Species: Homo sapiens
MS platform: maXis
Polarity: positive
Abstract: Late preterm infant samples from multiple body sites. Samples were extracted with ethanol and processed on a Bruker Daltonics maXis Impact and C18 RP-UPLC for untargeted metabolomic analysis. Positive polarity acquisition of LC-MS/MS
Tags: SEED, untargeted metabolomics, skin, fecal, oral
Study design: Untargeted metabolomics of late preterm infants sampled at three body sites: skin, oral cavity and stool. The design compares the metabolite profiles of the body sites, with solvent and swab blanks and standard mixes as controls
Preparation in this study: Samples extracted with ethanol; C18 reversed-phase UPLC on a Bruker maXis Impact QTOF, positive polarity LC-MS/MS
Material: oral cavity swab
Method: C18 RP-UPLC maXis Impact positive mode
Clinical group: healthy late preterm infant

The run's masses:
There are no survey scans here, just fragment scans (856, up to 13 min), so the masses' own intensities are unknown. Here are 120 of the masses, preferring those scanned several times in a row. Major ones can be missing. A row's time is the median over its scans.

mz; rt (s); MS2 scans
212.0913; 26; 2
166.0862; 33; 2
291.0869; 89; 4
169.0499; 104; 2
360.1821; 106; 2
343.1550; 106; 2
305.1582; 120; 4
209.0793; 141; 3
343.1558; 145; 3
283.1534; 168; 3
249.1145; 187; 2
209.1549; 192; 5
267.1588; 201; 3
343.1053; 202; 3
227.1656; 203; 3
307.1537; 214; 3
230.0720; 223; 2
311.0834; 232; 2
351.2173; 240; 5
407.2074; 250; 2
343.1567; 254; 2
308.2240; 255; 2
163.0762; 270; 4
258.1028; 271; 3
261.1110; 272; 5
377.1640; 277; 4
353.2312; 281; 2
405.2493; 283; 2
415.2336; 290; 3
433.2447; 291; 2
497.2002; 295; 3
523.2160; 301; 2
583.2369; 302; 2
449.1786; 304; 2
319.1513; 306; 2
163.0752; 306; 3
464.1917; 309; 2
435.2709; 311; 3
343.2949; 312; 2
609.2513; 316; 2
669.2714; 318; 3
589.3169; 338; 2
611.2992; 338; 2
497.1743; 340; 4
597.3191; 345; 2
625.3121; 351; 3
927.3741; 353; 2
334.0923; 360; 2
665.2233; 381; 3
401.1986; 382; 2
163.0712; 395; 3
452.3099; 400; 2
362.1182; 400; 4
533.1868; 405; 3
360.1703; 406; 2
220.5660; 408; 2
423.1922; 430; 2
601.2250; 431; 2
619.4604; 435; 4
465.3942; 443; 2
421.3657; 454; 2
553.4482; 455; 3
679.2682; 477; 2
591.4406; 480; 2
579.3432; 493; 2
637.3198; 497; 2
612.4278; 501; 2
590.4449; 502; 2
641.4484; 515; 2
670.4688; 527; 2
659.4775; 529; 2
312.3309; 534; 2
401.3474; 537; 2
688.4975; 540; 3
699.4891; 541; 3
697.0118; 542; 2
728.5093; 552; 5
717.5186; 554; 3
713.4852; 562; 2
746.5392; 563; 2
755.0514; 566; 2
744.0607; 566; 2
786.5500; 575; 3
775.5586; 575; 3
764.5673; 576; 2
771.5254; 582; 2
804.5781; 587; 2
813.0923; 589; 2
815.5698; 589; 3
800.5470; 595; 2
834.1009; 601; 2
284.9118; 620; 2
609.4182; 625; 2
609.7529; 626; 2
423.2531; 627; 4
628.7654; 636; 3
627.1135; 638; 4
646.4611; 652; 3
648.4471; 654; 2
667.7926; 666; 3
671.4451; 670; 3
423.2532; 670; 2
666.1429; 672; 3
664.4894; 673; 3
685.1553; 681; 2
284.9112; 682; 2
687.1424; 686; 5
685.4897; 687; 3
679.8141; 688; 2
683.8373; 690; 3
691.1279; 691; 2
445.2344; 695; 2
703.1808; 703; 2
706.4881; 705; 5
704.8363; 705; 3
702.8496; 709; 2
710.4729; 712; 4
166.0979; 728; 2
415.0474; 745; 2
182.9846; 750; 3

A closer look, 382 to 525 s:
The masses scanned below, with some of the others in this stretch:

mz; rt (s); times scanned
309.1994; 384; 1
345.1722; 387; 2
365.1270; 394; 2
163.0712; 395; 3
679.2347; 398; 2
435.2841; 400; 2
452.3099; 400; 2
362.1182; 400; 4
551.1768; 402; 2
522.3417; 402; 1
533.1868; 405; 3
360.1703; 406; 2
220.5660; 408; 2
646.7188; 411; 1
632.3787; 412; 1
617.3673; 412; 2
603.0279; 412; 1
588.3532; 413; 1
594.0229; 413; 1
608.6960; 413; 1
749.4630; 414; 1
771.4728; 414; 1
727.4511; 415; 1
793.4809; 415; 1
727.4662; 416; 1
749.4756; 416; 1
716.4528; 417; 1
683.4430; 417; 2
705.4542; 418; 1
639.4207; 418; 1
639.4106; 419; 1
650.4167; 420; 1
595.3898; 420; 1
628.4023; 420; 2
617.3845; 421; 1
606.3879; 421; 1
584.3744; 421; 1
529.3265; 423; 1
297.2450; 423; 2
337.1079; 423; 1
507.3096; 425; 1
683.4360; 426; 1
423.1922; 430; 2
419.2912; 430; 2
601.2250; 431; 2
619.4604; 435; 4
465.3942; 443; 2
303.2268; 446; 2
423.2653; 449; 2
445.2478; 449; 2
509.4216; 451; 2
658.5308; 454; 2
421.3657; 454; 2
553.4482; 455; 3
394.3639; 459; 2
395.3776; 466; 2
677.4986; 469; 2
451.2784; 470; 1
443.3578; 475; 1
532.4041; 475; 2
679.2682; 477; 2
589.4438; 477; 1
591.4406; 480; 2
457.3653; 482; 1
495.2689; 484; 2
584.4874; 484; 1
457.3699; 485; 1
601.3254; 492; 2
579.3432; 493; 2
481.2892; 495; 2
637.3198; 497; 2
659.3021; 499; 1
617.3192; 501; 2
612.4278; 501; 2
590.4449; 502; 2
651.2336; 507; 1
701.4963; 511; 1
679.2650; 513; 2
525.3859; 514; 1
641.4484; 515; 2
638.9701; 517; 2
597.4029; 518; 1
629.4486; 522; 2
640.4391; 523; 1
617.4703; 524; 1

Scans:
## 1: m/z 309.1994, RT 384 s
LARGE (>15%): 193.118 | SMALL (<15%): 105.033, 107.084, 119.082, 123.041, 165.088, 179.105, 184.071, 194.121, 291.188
Candidate ion formulas, none certain: C13H29N2O6+, score 0.38.

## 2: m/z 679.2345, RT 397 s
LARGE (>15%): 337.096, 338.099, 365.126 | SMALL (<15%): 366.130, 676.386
Candidate ion formulas, none certain: C43H35O8+, score 0.10.

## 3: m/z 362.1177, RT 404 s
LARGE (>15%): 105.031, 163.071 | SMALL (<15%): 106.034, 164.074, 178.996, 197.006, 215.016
Candidate ion formulas, none certain: C17H20N3O4S+, score 0.79. Top candidate: [M+H]+ of C17H19N3O4S. If C17H20N3O4S+: fragments: 215.016 C12H7O2S+, 163.071 C5H11N2O4+, 105.031 C2H5N2O3+.

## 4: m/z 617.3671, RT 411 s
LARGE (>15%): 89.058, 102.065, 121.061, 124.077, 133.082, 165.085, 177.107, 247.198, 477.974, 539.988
No confident match or formula.

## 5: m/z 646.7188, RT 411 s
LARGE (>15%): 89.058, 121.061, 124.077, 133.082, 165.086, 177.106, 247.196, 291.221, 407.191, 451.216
Unassigned.

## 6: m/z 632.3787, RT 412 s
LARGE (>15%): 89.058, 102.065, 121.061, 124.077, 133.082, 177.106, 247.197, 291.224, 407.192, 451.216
Unassigned.

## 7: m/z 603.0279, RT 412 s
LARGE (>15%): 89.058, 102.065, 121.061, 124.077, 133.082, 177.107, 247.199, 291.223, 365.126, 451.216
No confident match or formula.

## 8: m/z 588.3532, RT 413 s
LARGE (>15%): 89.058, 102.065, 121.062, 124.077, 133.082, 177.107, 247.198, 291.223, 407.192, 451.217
Unknown.

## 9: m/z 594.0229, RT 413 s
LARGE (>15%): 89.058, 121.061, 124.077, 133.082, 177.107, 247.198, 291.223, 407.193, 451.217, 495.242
No annotation.

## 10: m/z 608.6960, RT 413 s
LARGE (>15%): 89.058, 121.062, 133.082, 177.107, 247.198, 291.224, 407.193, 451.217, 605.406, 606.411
Not annotated.

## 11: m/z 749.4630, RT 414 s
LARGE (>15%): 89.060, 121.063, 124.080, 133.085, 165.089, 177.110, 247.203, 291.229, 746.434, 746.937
Fragments with one fitting formula: 89.060 C4H9O2+.

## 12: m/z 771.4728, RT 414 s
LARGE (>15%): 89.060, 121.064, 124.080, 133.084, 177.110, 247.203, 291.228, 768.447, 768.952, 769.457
Fragments with one fitting formula: 89.060 C4H9O2+.

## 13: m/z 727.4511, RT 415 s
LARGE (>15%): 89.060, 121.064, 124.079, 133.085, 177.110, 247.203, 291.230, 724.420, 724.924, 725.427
Fragments with one fitting formula: 89.060 C4H9O2+.

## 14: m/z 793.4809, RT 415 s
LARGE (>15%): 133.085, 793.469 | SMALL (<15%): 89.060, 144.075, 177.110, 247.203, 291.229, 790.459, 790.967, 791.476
Fragments with one fitting formula: 89.060 C4H9O2+.

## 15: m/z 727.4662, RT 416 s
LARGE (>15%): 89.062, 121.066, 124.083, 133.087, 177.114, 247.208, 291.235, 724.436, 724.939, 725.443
Fragments with one fitting formula: 89.062 C4H9O2+.

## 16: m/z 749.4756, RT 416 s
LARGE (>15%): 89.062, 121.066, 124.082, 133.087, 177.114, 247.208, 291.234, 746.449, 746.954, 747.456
Fragments with one fitting formula: 89.062 C4H9O2+.

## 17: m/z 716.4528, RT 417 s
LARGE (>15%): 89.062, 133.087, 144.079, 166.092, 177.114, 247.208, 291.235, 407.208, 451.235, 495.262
Fragments with one fitting formula: 89.062 C4H9O2+.

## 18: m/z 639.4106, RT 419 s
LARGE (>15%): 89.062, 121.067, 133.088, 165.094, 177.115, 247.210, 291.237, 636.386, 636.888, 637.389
Best ion formula, uncertain: C33H60NaO10+. A better scan would help confirm this.

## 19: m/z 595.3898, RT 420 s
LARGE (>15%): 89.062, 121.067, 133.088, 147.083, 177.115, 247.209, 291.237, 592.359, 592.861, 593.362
Best ion formula, uncertain: C31H56NaO9+. A better scan would help confirm this.

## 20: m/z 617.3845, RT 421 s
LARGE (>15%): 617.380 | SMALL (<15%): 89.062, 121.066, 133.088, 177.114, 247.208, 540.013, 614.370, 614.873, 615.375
Fragments with one fitting formula: 89.062 C4H9O2+.

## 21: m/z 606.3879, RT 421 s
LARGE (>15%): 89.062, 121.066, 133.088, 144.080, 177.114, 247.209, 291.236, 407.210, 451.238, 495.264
Fragments with one fitting formula: 89.062 C4H9O2+.

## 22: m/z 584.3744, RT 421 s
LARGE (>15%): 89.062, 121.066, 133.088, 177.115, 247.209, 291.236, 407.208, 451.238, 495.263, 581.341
Fragments with one fitting formula: 89.062 C4H9O2+.

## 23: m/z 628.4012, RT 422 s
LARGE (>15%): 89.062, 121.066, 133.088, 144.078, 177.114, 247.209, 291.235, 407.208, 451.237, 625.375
Fragments with one fitting formula: 89.062 C4H9O2+.

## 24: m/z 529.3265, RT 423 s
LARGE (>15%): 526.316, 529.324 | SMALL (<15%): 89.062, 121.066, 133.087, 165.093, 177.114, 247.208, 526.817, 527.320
Best ion formula, uncertain: C26H51NaO7P+. Another ion of the same compound would help confirm this.
Peak assignments: 121.066 C8H9O+; 165.093 C10H13O2+; 247.208 C17H27O+; 529.324 precursor

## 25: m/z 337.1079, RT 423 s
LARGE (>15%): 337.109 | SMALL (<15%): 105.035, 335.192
Likely Diethylene glycol dibenzoate, O=C(OCCOCCOC(=O)c1ccccc1)c1ccccc1 (C18H18O5, [M+Na]+). A better scan would help confirm this.
Ranked candidates for C18H18O5 [M+Na]+: Diethylene glycol dibenzoate, O=C(OCCOCCOC(=O)c1ccccc1)c1ccccc1, p=80%; something else, p=20%
Peak assignments: 105.035 C7H5O+ benzoyl; 337.109 precursor

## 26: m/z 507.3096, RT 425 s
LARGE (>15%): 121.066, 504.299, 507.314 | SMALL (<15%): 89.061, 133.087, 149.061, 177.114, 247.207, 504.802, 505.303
Fragments with one fitting formula: 89.061 C4H9O2+.

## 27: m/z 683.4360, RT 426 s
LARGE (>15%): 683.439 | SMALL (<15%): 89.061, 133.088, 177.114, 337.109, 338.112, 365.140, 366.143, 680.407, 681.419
Best ion formula, uncertain: C35H64NaO11+.

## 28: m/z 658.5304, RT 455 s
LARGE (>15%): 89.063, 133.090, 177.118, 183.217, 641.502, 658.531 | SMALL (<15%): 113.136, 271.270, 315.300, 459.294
Best ion formula, uncertain: C37H72NO8+. The call may need more than this one scan.
Peak assignments: 459.294 C24H43O8+; 641.502 C37H69O8+ loss of NH3; 658.531 precursor

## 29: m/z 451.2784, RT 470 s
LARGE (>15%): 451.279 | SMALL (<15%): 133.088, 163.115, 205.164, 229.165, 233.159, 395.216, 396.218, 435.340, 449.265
Best ion formula, uncertain: C27H40NaO4+. Another ion of the same compound would help confirm this.

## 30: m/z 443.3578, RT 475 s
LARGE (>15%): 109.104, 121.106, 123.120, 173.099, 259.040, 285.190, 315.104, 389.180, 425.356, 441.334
Best ion formula, uncertain: C29H47O3+. A better scan would help confirm this.

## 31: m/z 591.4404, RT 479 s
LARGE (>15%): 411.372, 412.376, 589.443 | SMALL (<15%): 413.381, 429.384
Candidate ion formulas, none certain: C32H64O7P+, score 0.36.

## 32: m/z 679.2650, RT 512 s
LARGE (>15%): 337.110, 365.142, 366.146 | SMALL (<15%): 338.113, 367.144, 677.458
Candidate ion formulas, none certain: C33H43O15+, score 0.21.

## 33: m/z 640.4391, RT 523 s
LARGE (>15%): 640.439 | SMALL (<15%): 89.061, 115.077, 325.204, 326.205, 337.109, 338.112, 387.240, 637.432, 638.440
Candidate ion formulas, none certain: C33H63NNaO9+, score 0.11; C42H58NO4+, score 0.09. Fragments with one fitting formula: 89.061 C4H9O2+.

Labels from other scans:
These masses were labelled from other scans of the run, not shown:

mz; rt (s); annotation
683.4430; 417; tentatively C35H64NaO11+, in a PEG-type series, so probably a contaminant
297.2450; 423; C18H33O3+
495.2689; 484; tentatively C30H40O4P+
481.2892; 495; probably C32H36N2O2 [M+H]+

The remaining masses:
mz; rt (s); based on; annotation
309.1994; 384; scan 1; unassigned
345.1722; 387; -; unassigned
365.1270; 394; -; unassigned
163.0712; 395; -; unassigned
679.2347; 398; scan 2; unassigned
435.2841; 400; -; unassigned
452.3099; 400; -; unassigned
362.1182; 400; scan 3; unassigned
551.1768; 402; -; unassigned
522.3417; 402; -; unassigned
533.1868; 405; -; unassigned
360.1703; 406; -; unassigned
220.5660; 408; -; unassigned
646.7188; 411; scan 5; unassigned
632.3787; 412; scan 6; unassigned
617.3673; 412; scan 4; unassigned
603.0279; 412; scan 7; unassigned
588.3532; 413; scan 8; unassigned
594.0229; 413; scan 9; unassigned
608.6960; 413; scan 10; unassigned
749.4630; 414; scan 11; unassigned
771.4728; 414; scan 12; unassigned
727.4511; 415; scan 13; unassigned
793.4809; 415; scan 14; unassigned
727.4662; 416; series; probably a PEG-type polymer or detergent, one of a series 44.026 Da apart in neutral mass
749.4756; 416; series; probably a PEG-type polymer or detergent, one of a series 44.026 Da apart in neutral mass
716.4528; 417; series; probably a PEG-type polymer or detergent, one of a series 44.026 Da apart in neutral mass
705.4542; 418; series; probably a PEG-type polymer or detergent, one of a series 44.026 Da apart in neutral mass
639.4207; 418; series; probably a PEG-type polymer or detergent, one of a series 44.026 Da apart in neutral mass
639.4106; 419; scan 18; tentatively C33H60NaO10+, in a PEG-type series, so probably a contaminant
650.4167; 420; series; probably a PEG-type polymer or detergent, one of a series 44.026 Da apart in neutral mass
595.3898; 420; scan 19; tentatively C31H56NaO9+, in a PEG-type series, so probably a contaminant
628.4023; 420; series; probably a PEG-type polymer or detergent, one of a series 44.026 Da apart in neutral mass
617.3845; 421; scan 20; unassigned
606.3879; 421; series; probably a PEG-type polymer or detergent, one of a series 44.026 Da apart in neutral mass
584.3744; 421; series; probably a PEG-type polymer or detergent, one of a series 44.026 Da apart in neutral mass
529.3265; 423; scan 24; tentatively C26H51NaO7P+
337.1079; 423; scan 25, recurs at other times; likely Diethylene glycol dibenzoate, C18H18O5 [M+Na]+, usually a lab contaminant (perhaps background, or a peak's tail)
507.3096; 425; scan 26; unassigned
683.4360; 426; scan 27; tentatively C35H64NaO11+, in a PEG-type series, so probably a contaminant
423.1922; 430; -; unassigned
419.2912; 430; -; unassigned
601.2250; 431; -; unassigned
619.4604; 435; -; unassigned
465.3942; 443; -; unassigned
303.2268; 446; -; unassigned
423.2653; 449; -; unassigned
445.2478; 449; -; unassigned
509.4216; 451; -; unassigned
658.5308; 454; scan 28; tentatively C37H72NO8+
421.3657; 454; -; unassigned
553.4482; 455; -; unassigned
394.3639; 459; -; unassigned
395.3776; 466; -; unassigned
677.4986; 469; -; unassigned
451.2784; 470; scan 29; tentatively C27H40NaO4+
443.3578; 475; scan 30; tentatively C29H47O3+
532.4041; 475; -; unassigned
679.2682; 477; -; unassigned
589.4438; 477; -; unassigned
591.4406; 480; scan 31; unassigned
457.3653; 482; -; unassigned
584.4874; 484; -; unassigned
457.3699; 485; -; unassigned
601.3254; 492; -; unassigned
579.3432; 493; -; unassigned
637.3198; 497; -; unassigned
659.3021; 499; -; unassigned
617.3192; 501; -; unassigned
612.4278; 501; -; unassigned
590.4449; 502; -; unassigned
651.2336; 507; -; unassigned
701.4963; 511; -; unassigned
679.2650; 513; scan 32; unassigned
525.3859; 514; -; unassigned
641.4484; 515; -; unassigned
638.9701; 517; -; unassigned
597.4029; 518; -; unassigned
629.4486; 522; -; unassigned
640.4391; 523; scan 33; unassigned
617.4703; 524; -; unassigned